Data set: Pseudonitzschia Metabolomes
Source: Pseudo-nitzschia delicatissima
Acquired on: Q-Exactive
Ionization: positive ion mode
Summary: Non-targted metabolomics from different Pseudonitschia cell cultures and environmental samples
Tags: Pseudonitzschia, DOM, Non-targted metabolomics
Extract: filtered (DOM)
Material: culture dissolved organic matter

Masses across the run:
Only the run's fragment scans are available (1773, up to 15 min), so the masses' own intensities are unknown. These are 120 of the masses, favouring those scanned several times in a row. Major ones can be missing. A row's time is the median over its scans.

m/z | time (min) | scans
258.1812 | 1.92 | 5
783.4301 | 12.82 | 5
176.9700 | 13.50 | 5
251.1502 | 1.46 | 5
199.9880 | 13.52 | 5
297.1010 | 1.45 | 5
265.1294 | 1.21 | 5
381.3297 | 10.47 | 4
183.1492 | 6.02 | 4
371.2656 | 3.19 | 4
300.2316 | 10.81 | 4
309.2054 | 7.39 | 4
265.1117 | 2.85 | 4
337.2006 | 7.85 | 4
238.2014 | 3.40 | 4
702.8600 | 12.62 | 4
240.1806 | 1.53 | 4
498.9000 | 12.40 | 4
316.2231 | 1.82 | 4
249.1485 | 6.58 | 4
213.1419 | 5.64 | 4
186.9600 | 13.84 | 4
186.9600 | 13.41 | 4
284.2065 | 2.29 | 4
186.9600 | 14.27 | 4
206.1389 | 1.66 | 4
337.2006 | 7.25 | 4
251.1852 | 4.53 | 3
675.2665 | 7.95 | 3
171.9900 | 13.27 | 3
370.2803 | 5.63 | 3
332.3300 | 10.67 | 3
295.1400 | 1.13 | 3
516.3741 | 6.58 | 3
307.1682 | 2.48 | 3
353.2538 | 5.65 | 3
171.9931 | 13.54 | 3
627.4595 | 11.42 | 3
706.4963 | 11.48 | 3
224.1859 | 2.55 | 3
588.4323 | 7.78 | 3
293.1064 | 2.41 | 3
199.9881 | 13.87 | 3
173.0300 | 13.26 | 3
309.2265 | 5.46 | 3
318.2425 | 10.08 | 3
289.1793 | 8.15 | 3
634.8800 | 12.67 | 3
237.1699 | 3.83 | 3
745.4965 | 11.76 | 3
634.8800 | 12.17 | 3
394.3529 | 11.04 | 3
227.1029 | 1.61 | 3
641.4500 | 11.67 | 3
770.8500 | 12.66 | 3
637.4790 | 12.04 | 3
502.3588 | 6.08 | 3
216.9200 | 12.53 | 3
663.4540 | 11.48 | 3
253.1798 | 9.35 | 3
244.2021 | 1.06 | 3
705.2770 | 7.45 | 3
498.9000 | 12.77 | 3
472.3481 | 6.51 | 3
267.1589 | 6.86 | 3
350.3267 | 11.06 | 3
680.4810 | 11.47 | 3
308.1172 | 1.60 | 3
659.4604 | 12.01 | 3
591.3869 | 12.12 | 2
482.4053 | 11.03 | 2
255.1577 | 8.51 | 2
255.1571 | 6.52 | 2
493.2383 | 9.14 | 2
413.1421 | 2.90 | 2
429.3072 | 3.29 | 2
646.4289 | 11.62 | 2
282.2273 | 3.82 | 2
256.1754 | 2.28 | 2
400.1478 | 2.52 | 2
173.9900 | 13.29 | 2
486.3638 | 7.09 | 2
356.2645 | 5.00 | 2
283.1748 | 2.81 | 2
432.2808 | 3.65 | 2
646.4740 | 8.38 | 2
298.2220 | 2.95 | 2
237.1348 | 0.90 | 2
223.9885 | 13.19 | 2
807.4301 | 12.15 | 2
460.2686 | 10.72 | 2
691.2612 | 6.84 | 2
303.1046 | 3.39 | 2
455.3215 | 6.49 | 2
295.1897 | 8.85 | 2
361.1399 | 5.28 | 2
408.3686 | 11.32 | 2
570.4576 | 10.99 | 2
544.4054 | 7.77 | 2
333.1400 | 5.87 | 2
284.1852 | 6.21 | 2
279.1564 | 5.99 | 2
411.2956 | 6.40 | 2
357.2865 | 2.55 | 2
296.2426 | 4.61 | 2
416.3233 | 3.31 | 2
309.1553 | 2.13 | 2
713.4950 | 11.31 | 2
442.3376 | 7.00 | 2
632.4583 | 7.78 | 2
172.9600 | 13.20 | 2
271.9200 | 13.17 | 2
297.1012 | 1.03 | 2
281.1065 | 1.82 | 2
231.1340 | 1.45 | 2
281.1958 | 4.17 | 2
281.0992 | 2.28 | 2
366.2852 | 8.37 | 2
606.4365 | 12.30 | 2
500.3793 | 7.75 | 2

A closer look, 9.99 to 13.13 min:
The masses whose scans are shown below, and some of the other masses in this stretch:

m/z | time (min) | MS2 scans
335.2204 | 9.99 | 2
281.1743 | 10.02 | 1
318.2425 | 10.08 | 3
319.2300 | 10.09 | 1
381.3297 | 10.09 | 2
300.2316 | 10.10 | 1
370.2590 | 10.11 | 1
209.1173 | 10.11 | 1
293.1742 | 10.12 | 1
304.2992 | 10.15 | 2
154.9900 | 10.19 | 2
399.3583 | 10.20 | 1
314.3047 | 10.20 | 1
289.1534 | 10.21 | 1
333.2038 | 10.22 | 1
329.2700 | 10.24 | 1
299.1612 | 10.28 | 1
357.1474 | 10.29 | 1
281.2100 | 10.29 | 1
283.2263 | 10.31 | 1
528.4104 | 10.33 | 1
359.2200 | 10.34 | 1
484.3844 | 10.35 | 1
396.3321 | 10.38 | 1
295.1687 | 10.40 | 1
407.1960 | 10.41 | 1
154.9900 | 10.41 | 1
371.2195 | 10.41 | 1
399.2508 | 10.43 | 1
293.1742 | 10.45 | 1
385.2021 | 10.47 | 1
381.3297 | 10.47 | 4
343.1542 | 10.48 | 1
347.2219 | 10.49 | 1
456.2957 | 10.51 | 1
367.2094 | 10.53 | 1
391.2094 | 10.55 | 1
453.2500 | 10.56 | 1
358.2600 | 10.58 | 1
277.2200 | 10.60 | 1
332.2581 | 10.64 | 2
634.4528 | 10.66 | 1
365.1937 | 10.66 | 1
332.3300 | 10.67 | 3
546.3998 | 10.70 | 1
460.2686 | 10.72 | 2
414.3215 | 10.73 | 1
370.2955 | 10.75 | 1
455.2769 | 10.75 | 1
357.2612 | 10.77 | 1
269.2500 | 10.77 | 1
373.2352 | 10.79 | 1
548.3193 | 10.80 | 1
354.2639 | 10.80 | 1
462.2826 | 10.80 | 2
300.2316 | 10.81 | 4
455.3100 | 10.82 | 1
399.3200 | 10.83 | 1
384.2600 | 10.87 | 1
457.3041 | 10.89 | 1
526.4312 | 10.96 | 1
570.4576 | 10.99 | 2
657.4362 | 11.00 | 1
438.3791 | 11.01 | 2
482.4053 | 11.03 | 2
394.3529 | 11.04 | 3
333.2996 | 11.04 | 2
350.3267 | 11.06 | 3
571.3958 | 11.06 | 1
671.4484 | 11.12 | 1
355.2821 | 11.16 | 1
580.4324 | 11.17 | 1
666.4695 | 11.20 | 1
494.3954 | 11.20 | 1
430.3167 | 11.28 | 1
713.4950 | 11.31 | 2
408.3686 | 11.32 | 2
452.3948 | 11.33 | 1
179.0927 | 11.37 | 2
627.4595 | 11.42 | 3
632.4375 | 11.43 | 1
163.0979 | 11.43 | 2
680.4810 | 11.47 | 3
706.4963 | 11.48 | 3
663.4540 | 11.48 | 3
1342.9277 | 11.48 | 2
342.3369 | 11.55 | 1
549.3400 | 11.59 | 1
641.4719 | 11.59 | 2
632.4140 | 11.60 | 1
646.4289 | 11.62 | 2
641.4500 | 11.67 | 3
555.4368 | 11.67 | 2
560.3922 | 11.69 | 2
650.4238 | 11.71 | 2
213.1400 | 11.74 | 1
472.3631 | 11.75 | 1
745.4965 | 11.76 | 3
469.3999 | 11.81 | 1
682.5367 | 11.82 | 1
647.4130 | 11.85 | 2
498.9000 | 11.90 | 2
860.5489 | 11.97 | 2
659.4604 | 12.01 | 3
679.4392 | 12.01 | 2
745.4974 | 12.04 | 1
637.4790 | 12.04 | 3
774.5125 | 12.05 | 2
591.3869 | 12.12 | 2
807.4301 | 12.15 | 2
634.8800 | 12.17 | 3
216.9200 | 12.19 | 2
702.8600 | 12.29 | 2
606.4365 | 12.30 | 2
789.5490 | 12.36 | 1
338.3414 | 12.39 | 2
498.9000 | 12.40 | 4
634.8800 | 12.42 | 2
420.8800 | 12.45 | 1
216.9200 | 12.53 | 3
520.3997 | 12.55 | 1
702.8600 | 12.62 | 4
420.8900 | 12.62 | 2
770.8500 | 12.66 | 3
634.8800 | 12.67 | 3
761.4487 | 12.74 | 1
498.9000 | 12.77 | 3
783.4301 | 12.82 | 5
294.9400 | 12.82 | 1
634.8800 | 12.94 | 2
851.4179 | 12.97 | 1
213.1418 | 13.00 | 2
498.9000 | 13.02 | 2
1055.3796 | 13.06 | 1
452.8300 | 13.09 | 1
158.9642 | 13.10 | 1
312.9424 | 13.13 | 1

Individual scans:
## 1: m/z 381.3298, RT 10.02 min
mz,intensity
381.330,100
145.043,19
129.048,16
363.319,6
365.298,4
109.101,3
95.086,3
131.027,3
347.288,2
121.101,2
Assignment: Neutral losses: H2O to 363.319. Small ions: 121.101 C9H13+, 109.101 C8H13+, 95.086 C7H11+. Formula: undetermined. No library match.

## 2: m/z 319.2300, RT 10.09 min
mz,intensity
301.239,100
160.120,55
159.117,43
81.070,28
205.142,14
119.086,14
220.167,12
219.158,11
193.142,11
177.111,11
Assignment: Possibly a dimer of the ion at 160.120. Small ions: 119.086 C9H11+, 81.070 C6H9+. Formula: undetermined. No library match.

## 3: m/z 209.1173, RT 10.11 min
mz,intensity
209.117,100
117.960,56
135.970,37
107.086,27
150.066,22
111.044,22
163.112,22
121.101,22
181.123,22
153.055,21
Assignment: Composition C12H17O3+; not identified further.
Assigned peaks: 209.117 precursor | 181.123 C11H17O2+ (CO lost) | 163.112 C11H15O+ (CH2O2 lost) | 153.055 C8H9O3+ (C4H8 lost) | 121.101 C9H13+ (C3H4O3 lost) | 111.044 C6H7O2+ (C6H10O lost) | 107.086 C8H11+

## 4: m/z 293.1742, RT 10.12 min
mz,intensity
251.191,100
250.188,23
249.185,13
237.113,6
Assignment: Likely formula C17H24O4 ([M+H]+, ion C17H25O4+). Much of the strong signal is not assigned to this ion.

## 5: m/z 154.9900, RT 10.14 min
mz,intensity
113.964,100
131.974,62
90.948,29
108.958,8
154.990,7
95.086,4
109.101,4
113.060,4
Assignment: Probably not a sample metabolite as such: iron adduct ion, FeC4H7N2O+.

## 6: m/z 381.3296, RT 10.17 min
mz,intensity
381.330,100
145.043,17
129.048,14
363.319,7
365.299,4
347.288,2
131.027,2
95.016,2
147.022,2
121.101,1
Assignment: Neutral losses: H2O to 363.319. Small ions: 121.101 C9H13+. Formula: undetermined. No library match.

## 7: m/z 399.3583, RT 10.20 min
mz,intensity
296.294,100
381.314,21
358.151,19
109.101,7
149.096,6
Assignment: [M+H]+ of C23H46N2O3; probably pendecamaine, CCCCCCCCCCCCCCCC(=O)NCCC[N+](C)(C)CC(=O)[O-] or a near isomer. Class: Carboxylic acids and derivatives.
Assigned peaks: 296.294 C19H38NO+ | 149.096 C10H13O+ | 109.101 C8H13+

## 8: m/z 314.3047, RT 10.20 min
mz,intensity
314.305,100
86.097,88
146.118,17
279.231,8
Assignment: Tentative composition C19H40NO2+.
Possible structures for C19H39NO2 [M+H]+ (probability): dodecyl 3-(diethylamino)propanoate, CCCCCCCCCCCCOC(=O)CCN(CC)CC: 0.25 | something else: 0.75
Assigned peaks: 314.305 precursor | 146.118 C7H16NO2+ | 86.097 C5H12N+

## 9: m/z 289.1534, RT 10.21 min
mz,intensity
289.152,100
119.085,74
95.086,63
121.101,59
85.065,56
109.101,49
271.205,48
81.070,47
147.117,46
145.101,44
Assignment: Likely formula C12H27O4P ([M+Na]+, ion C12H27NaO4P+). Another ion of the same compound would help confirm this.
Assigned peaks: 289.152 precursor | 147.117 C11H15+ | 145.101 C11H13+ | 121.101 C9H13+ | 119.085 C9H11+ | 109.101 C8H13+ | 95.086 C7H11+ | 85.065 C5H9O+ | 81.070 C6H9+

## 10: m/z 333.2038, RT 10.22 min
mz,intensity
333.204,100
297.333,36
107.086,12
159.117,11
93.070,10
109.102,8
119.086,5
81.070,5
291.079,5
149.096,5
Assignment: Tentative composition C18H30NaO4+. A better scan would help confirm this.
Assigned peaks: 333.204 precursor | 159.117 C12H15+ | 149.096 C10H13O+ | 119.086 C9H11+ | 109.102 C8H13+ | 107.086 C8H11+ | 93.070 C7H9+ | 81.070 C6H9+

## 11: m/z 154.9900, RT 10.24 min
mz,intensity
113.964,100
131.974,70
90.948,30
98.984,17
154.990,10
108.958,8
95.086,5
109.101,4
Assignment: Reads as inorganic or metal-containing ion.

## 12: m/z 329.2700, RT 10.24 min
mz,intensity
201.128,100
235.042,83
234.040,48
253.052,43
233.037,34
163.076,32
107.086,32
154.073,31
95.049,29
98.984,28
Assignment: Tentative composition C19H37O4+. A better scan would help confirm this.

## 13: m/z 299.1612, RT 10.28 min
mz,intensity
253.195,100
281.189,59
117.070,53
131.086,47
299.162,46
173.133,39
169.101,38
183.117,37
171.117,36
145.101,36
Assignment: Tentative composition C17H24NaO3+. Another ion of the same compound would help confirm this.
Assigned peaks: 299.162 precursor | 183.117 C14H15+ | 173.133 C13H17+ | 171.117 C13H15+ | 169.101 C13H13+ | 145.101 C11H13+ | 131.086 C10H11+ | 117.070 C9H9+

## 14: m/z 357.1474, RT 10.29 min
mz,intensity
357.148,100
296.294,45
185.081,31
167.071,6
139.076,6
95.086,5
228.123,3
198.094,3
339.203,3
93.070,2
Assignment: Small ions: 95.086 C7H11+, 93.070 C7H9+. Formula: undetermined. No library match.

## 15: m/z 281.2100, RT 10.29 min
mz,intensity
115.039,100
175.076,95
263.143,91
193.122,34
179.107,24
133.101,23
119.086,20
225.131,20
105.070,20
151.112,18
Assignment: Tentative composition C17H29O3+.
Assigned peaks: 193.122 C12H17O2+ (C5H12O lost) | 179.107 C11H15O2+ | 151.112 C10H15O+ | 133.101 C10H13+ | 119.086 C9H11+ | 115.039 C5H7O3+ | 105.070 C8H9+

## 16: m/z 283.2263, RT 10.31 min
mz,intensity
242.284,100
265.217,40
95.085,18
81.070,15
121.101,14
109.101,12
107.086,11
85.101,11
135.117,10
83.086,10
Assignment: Composition C17H31O3+; not identified further. A better scan would help confirm this.
Assigned peaks: 265.217 C17H29O2+ (H2O lost) | 135.117 C10H15+ | 121.101 C9H13+ | 109.101 C8H13+ | 107.086 C8H11+ | 95.085 C7H11+ | 85.101 C6H13+ | 83.086 C6H11+ | 81.070 C6H9+

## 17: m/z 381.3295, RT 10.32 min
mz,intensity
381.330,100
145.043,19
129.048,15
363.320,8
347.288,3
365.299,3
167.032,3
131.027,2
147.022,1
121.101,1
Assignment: Neutral losses: H2O to 363.320. Small ions: 121.101 C9H13+. Formula: undetermined. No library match.

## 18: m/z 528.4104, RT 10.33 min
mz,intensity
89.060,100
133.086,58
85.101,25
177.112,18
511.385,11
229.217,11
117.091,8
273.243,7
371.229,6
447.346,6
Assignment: Tentatively CCCCCCCCCCOCCOCCOCCOCCOCCOCCOCCOCCO or a related isomer (C26H54O9, [M+NH4]+). Class: Organooxygen compounds.
Assigned peaks: 511.385 C26H55O9+ (NH3 lost) | 371.229 C16H35O9+ | 273.243 C16H33O3+ | 229.217 C14H29O2+ | 177.112 C8H17O4+ | 133.086 C6H13O3+ | 117.091 C6H13O2+ | 89.060 C4H9O2+ | 85.101 C6H13+

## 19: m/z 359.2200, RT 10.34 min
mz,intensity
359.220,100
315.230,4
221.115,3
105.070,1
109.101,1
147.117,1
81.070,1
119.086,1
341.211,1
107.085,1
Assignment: Tentative composition C20H32NaO4+.
Assigned peaks: 359.220 precursor | 315.230 C19H32NaO2+ (CO2 lost) | 221.115 C11H18NaO3+ | 147.117 C11H15+ | 119.086 C9H11+ | 109.101 C8H13+ | 107.085 C8H11+ | 105.070 C8H9+ | 81.070 C6H9+

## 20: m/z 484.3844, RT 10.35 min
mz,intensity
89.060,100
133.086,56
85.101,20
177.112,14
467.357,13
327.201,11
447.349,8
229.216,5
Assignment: Tentatively CCCCCCCCCCOCCOCCOCCOCCOCCOCCOCCO or a related isomer (C24H50O8, [M+NH4]+). Class: Organooxygen compounds.
Assigned peaks: 467.357 C24H51O8+ (NH3 lost) | 327.201 C14H31O8+ | 229.216 C14H29O2+ | 177.112 C8H17O4+ | 133.086 C6H13O3+ | 89.060 C4H9O2+ | 85.101 C6H13+

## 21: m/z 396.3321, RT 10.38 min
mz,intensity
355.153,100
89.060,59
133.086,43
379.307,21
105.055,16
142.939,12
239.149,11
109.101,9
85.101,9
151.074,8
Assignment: Likely formula C20H42O6 ([M+NH4]+, ion C20H46NO6+). Class: Organooxygen compounds.
Possible structures for C20H42O6 [M+NH4]+ (probability): 2-[2-[2-[2-(2-decoxyethoxy)ethoxy]ethoxy]ethoxy]ethanol, CCCCCCCCCCOCCOCCOCCOCCOCCO: 0.32 | CCCCCCC(C)CCOCCOCCOCCOCCOCCO: 0.05 | CCCCCCCC(C)COCCOCCOCCOCCOCCO: 0.03 | something else: 0.60
Assigned peaks: 379.307 C20H43O6+ (NH3 lost) | 239.149 C10H23O6+ | 133.086 C6H13O3+ | 109.101 C8H13+ | 105.055 C4H9O3+ | 89.060 C4H9O2+ | 85.101 C6H13+

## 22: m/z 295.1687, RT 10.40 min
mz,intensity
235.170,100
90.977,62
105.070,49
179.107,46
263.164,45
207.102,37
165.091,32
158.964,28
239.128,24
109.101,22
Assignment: Tentative composition C20H23O2+. May be an in-source fragment.
Assigned peaks: 179.107 C11H15O2+ | 165.091 C10H13O2+ | 109.101 C8H13+ | 105.070 C8H9+

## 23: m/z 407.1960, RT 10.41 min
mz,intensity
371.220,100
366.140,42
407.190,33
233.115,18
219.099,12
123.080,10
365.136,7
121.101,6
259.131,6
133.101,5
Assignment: Likely formula C21H33ClO4 ([M+Na]+, ion C21H33ClNaO4+).
Assigned peaks: 371.220 C21H32NaO4+ (HCl lost) | 259.131 C14H20NaO3+ | 233.115 C12H18NaO3+ | 219.099 C11H16NaO3+ | 133.101 C10H13+ | 123.080 C8H11O+ | 121.101 C9H13+

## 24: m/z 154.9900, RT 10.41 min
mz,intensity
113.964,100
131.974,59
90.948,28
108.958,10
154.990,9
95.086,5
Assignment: Probably not a sample metabolite as such: iron adduct ion, FeC4H7N2O+.

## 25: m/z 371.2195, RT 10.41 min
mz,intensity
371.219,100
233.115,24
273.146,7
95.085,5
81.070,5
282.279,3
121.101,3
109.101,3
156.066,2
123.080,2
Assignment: Tentative composition C21H32NaO4+.
Assigned peaks: 371.219 precursor | 273.146 C15H22NaO3+ (C6H10O lost) | 233.115 C12H18NaO3+ | 123.080 C8H11O+ | 121.101 C9H13+ | 109.101 C8H13+ | 95.085 C7H11+ | 81.070 C6H9+

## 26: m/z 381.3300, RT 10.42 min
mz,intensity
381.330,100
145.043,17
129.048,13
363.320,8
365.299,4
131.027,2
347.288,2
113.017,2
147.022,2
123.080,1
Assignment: Neutral losses: H2O to 363.320. Small ions: 123.080 C8H11O+. Formula: undetermined. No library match.

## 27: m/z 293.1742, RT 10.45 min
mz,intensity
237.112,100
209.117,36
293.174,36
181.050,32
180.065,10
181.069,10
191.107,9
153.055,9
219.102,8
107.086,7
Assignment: Likely formula C17H24O4 ([M+H]+, ion C17H25O4+).
Assigned peaks: 293.174 precursor | 237.112 C13H17O4+ (C4H8 lost) | 219.102 C13H15O3+ (C4H10O lost) | 209.117 C12H17O3+ (C5H8O lost) | 191.107 C12H15O2+ | 181.050 C9H9O4+ | 153.055 C8H9O3+ | 107.086 C8H11+

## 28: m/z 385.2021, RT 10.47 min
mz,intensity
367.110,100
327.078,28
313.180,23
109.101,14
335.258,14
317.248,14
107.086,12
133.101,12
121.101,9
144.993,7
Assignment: Tentative composition C18H34NaO5S+. A better scan would help confirm this.

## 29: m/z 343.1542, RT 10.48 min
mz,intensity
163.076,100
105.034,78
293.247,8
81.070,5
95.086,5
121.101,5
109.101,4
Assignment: Tentatively Di(propylene glycol) dibenzoate, CC(COCC(C)OC(=O)c1ccccc1)OC(=O)c1ccccc1 (C20H22O5, [M+H]+). Class: Benzene and substituted derivatives.
Possible structures for C20H22O5 [M+H]+ (probability): Di(propylene glycol) dibenzoate, CC(COCC(C)OC(=O)c1ccccc1)OC(=O)c1ccccc1: 0.59 | 2-(2-benzoyloxypropoxy)propyl benzoate, CC(COC(=O)c1ccccc1)OCC(C)OC(=O)c1ccccc1: 0.11 | 3-(3-benzoyloxypropoxy)propyl benzoate, O=C(OCCCOCCCOC(=O)c1ccccc1)c1ccccc1: 0.10 | 2-(1-benzoyloxypropan-2-yloxy)propyl benzoate, CC(COC(=O)c1ccccc1)OC(C)COC(=O)c1ccccc1: 0.09 | something else: 0.11
Assigned peaks: 163.076 C10H11O2+ | 121.101 C9H13+ | 109.101 C8H13+ | 105.034 C7H5O+ | 95.086 C7H11+ | 81.070 C6H9+

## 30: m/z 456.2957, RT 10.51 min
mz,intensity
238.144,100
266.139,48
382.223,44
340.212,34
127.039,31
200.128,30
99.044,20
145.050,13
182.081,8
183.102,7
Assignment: Tentative composition C24H42NO7+.
Assigned peaks: 382.223 C20H32NO6+ (C4H10O lost) | 340.212 C18H30NO5+ | 266.139 C14H20NO4+ | 238.144 C13H20NO3+ | 200.128 C10H18NO3+ | 183.102 C10H15O3+ | 182.081 C9H12NO3+ | 145.050 C6H9O4+ | 127.039 C6H7O3+ | 99.044 C5H7O2+

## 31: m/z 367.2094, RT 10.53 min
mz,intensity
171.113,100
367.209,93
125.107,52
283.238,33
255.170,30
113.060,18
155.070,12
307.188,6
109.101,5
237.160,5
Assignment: Tentative composition C18H32NaO6+. A better scan would help confirm this.

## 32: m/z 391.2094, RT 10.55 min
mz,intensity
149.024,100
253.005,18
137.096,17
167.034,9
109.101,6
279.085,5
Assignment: Tentative composition C20H32NaO6+.
Assigned peaks: 279.085 C12H16NaO6+ | 167.034 C8H7O4+ | 149.024 C8H5O3+ | 137.096 C9H13O+ | 109.101 C8H13+

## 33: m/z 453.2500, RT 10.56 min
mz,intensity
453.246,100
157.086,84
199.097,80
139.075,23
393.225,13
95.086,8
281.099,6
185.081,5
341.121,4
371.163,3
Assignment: Small ions: 157.086 C8H13O3+, 95.086 C7H11+. Formula candidates: C25H33N4O4+ 0.31; C24H37O8+ 0.09. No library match.

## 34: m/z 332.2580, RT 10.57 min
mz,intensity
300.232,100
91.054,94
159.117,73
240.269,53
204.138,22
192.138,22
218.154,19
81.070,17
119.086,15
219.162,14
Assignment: Likely formula C21H33NO2 ([M+H]+, ion C21H34NO2+).
Assigned peaks: 300.232 C20H30NO+ (CH4O lost) | 219.162 C14H21NO+• | 218.154 C14H20NO+ | 204.138 C13H18NO+ | 192.138 C12H18NO+ | 159.117 C12H15+ | 119.086 C9H11+ | 91.054 C7H7+ | 81.070 C6H9+

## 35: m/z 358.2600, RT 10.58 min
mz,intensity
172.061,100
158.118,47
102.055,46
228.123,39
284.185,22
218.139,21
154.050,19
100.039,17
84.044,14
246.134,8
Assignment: Likely formula C19H35NO5 ([M+H]+, ion C19H36NO5+). Class: Carboxylic acids and derivatives.
Assigned peaks: 284.185 C15H26NO4+ (C4H10O lost) | 246.134 C11H20NO5+ | 228.123 C11H18NO4+ | 218.139 C10H20NO4+ | 172.061 C7H10NO4+ | 158.118 C8H16NO2+ | 154.050 C7H8NO3+ | 102.055 C4H8NO2+ | 100.039 C4H6NO2+ | 84.044 C4H6NO+

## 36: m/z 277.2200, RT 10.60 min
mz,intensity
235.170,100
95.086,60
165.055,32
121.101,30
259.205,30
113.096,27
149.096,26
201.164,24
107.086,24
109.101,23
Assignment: Formula: undetermined. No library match.

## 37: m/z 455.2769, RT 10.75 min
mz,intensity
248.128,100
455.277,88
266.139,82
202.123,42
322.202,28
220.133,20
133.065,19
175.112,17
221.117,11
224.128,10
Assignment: Formula candidates: C23H39N2O7+ 0.09. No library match.

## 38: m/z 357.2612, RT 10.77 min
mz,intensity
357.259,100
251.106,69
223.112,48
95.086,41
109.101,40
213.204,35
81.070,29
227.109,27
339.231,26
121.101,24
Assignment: Small ions: 121.101 C9H13+, 109.101 C8H13+, 95.086 C7H11+, 81.070 C6H9+. Formula: undetermined. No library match.

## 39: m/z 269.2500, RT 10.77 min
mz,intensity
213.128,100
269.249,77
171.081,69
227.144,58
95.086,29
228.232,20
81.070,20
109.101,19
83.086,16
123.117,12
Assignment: Formula: undetermined. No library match.

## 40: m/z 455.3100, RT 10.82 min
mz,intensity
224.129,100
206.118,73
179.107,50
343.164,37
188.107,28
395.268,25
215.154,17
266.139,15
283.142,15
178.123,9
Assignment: Formula: undetermined. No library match.

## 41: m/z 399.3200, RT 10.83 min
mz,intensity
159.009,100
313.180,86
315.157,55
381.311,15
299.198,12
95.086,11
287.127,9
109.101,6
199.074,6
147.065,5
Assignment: Small ions: 109.101 C8H13+, 95.086 C7H11+. Formula: undetermined. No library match.

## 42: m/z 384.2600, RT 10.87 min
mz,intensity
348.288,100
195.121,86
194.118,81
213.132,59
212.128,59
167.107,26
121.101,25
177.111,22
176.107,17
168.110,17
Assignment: Small ions: 167.107 C10H15O2+, 121.101 C9H13+. Formula: undetermined. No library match.

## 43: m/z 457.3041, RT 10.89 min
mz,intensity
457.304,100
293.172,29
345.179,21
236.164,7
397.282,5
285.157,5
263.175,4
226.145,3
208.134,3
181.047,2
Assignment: Neutral losses: C2H4O2 to 397.282. Formula candidates: C20H46N2O7P+ 0.14. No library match.

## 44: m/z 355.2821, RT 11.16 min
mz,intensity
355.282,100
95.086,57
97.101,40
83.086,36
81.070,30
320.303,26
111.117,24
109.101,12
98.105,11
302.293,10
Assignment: Tentatively 2-[2-(2-tridecoxyethoxy)ethoxy]ethanol, CCCCCCCCCCCCCOCCOCCOCCO or a related isomer (C19H40O4, [M+Na]+). Class: Organooxygen compounds. Another ion of the same compound would help confirm this.
Assigned peaks: 355.282 precursor | 111.117 C8H15+ | 109.101 C8H13+ | 97.101 C7H13+ | 95.086 C7H11+ | 83.086 C6H11+ | 81.070 C6H9+

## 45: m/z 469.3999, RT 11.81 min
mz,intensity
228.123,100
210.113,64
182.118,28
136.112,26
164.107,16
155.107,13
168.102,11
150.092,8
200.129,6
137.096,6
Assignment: Formula candidates: C27H53N2O4+ 0.84. The first would be C27H52N2O4 as [M+H]+. Under C27H53N2O4+: fragment formulas: 228.123 C11H18NO4+, 210.113 C11H16NO3+, 200.129 C10H18NO3+, 182.118 C10H16NO2+, 168.102 C9H14NO2+, 164.107 C10H14NO+, 155.107 C9H15O2+, 150.092 C9H12NO+, 137.096 C9H13O+, 136.112 C9H14N+. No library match.

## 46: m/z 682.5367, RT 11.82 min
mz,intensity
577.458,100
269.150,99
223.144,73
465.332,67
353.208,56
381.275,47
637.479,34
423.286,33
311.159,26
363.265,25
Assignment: Neutral losses: C2H7N to 637.479. Formula candidates: C38H72N3O7+ 0.16. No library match.

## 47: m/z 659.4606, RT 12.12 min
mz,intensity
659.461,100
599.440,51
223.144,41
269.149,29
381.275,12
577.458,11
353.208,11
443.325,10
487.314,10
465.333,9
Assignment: Likely formula C36H64N2O7 ([M+Na]+, ion C36H64N2NaO7+).
Assigned peaks: 659.461 precursor | 599.440 C34H60N2NaO5+ (C2H4O2 lost) | 577.458 C34H61N2O5+ (C2H3NaO2 lost) | 487.314 C26H44N2NaO5+ | 443.325 C25H44N2NaO3+ | 381.275 C21H37N2O4+ | 269.149 C13H21N2O4+ | 223.144 C12H19N2O2+

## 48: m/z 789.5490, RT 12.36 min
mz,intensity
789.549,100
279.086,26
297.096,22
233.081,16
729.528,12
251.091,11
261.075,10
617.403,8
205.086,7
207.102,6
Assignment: Tentative composition C44H78NaO10+.
Assigned peaks: 789.549 precursor | 729.528 C42H74NaO8+ (C2H4O2 lost) | 617.403 C34H58NaO8+ | 297.096 C14H17O7+ | 279.086 C14H15O6+ | 261.075 C14H13O5+ | 233.081 C13H13O4+ | 207.102 C12H15O3+ | 205.086 C12H13O3+

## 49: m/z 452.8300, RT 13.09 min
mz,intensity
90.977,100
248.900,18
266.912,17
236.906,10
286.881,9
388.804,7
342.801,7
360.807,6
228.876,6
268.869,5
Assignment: Reads as inorganic or metal-containing ion.

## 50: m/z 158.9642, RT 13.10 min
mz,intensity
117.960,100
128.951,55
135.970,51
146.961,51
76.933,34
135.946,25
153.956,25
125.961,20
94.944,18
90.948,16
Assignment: Reads as salt cluster ion.

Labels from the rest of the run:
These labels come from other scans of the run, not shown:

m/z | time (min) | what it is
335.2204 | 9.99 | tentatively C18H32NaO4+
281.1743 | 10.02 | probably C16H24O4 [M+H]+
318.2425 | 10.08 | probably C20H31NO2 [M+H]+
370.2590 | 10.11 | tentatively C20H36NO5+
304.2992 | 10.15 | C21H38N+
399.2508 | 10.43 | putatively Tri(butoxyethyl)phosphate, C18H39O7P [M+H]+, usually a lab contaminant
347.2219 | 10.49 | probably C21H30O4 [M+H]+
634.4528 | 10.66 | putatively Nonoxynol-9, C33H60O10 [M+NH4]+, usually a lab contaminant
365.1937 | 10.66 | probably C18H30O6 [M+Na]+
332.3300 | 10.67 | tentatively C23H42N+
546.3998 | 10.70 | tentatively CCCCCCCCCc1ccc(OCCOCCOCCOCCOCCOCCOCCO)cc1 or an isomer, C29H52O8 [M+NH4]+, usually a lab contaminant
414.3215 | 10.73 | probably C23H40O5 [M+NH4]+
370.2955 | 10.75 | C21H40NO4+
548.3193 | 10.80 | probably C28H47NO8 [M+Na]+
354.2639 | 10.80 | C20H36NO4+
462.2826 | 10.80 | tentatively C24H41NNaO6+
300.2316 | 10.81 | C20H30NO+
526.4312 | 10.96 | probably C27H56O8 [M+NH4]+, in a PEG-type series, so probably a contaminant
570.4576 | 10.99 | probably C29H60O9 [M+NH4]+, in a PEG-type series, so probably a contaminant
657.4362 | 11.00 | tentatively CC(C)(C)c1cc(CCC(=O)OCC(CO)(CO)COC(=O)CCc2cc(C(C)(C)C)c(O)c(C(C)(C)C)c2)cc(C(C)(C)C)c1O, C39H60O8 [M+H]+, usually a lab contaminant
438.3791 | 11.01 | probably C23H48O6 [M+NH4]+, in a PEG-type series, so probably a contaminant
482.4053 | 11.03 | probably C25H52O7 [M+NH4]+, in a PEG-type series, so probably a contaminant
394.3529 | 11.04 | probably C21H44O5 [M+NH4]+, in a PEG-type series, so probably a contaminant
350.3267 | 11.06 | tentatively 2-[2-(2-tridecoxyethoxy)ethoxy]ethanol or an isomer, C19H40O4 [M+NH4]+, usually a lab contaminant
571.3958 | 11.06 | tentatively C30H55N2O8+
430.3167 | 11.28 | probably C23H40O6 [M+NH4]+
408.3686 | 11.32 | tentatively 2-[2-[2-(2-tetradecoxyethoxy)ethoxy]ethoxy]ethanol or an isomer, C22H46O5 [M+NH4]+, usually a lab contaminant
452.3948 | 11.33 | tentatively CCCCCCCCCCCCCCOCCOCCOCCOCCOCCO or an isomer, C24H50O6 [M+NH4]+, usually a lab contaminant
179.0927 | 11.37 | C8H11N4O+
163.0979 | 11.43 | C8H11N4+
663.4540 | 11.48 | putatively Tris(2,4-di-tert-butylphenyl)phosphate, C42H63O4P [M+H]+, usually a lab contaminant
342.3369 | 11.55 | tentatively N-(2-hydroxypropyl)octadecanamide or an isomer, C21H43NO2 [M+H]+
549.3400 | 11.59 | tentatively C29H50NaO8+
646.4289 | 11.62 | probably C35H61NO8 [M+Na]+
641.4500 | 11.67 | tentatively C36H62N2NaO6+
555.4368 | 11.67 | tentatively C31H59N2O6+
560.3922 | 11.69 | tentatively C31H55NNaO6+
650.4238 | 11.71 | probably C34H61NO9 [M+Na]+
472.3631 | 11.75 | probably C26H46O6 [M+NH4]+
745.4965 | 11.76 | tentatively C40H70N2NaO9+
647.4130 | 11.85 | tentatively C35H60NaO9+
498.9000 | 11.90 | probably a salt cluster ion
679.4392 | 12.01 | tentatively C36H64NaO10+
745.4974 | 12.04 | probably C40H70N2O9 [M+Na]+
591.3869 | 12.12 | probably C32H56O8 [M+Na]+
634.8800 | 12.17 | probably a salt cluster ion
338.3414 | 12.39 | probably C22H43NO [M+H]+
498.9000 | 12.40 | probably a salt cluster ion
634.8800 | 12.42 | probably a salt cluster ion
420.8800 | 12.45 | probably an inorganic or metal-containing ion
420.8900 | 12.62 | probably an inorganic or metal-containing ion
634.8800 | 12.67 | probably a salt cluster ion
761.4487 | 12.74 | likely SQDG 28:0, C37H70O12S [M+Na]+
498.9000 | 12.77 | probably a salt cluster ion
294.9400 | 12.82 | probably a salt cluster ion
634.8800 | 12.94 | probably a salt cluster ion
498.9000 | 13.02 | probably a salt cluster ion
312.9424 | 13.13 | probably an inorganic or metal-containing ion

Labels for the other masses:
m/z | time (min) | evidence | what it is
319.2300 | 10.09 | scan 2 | not assigned
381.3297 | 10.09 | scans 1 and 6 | not assigned
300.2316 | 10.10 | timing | probably [M+H-H2O]+ of the molecule that gives 318.2425 (C20H31NO2)
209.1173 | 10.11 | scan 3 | C12H17O3+
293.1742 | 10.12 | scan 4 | probably C17H24O4 [M+H]+ (the spectrum may be mixed)
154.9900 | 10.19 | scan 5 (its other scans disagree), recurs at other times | probably an iron adduct ion (perhaps background, or a peak's tail)
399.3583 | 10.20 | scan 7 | likely pendecamaine or an isomer, C23H46N2O3 [M+H]+, usually a lab contaminant
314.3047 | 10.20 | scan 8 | tentatively C19H40NO2+
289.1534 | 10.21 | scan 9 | probably C12H27O4P [M+Na]+
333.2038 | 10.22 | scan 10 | tentatively C18H30NaO4+
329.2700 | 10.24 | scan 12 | tentatively C19H37O4+
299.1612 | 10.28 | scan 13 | tentatively C17H24NaO3+
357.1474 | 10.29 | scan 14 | not assigned
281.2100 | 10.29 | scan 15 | tentatively C17H29O3+
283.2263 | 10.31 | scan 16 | probably C17H31O3+
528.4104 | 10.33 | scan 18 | tentatively CCCCCCCCCCOCCOCCOCCOCCOCCOCCOCCOCCO or an isomer, C26H54O9 [M+NH4]+, usually a lab contaminant
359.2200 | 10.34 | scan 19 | tentatively C20H32NaO4+
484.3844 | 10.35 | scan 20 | tentatively CCCCCCCCCCOCCOCCOCCOCCOCCOCCOCCO or an isomer, C24H50O8 [M+NH4]+, usually a lab contaminant
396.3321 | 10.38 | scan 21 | probably C20H42O6 [M+NH4]+
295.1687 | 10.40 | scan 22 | tentatively C20H23O2+
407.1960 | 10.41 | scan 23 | probably C21H33ClO4 [M+Na]+
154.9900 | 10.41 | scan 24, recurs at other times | probably an iron adduct ion (perhaps background, or a peak's tail)
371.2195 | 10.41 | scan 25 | tentatively C21H32NaO4+
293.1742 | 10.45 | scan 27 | probably C17H24O4 [M+H]+
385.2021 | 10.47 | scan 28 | tentatively C18H34NaO5S+
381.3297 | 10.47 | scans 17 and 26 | not assigned
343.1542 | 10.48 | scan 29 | tentatively Di(propylene glycol) dibenzoate, C20H22O5 [M+H]+, usually a lab contaminant
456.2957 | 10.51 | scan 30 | tentatively C24H42NO7+
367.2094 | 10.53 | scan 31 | tentatively C18H32NaO6+
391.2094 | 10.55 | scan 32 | tentatively C20H32NaO6+
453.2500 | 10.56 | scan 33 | not assigned
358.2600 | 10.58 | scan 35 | probably C19H35NO5 [M+H]+
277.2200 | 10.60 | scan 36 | not assigned
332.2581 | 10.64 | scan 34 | probably C21H33NO2 [M+H]+
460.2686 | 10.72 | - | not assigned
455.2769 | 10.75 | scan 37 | not assigned
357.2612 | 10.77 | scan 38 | not assigned
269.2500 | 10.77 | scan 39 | not assigned
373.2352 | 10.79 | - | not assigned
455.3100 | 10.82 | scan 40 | not assigned
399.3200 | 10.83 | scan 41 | not assigned
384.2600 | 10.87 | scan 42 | not assigned
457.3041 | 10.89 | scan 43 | not assigned
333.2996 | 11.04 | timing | probably [M+H]+ of the molecule that gives 350.3267 (tentatively 2-[2-(2-tridecoxyethoxy)ethoxy]ethanol or an isomer), usually a lab contaminant
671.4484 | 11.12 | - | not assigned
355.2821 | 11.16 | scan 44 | tentatively 2-[2-(2-tridecoxyethoxy)ethoxy]ethanol or an isomer, C19H40O4 [M+Na]+, usually a lab contaminant
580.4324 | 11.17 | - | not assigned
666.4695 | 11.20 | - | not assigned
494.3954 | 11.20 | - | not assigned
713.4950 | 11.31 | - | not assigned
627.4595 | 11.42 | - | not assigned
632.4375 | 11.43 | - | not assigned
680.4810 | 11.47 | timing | probably [M+NH4]+ of the molecule that gives 663.4540 (putatively Tris(2,4-di-tert-butylphenyl)phosphate), usually a lab contaminant
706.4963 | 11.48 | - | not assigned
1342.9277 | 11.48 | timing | probably [2M+NH4]+ of the molecule that gives 663.4540 (putatively Tris(2,4-di-tert-butylphenyl)phosphate), usually a lab contaminant
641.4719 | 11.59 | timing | probably [M+NH4]+ of the molecule that gives 646.4289 (C35H61NO8)
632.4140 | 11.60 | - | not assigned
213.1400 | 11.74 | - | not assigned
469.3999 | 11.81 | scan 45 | not assigned
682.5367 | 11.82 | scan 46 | not assigned
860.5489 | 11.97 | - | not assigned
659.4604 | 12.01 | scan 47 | probably C36H64N2O7 [M+Na]+
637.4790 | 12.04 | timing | probably [M+H]+ of the molecule that gives 659.4604 (C36H64N2O7)
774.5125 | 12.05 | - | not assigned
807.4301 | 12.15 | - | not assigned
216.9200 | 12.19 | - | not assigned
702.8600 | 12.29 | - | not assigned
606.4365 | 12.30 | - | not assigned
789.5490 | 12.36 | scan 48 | tentatively C44H78NaO10+
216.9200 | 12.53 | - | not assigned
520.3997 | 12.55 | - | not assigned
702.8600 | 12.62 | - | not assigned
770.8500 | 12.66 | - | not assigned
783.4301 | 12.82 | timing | probably [M+2Na-H]+ of the molecule that gives 761.4487 (likely SQDG 28:0)
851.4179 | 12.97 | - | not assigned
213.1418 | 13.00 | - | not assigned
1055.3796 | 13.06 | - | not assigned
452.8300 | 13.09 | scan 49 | probably an inorganic or metal-containing ion
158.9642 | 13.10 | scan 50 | probably a salt cluster ion

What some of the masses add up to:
- At 10.08 min, 2 masses probably come from one molecule, C20H31NO2: 318.2425 [M+H]+ and 300.2316 [M+H-H2O]+.
- At 11.06 min, 2 masses probably come from one molecule, tentatively 2-[2-(2-tridecoxyethoxy)ethoxy]ethanol or an isomer (C19H40O4), usually a lab contaminant: 350.3267 [M+NH4]+ and 333.2996 [M+H]+.
- At 11.48 min, 3 masses probably come from one molecule, putatively Tris(2,4-di-tert-butylphenyl)phosphate (C42H63O4P), usually a lab contaminant: 663.4540 [M+H]+, 680.4810 [M+NH4]+ and 1342.9277 [2M+NH4]+.
- At 11.62 min, 2 masses probably come from one molecule, C35H61NO8: 646.4289 [M+Na]+ and 641.4719 [M+NH4]+.
- At 12.01 min, 2 masses probably come from one molecule, C36H64N2O7: 659.4604 [M+Na]+ and 637.4790 [M+H]+.
- At 12.74 min, 2 masses probably come from one molecule, likely SQDG 28:0 (C37H70O12S): 761.4487 [M+Na]+ and 783.4301 [M+2Na-H]+.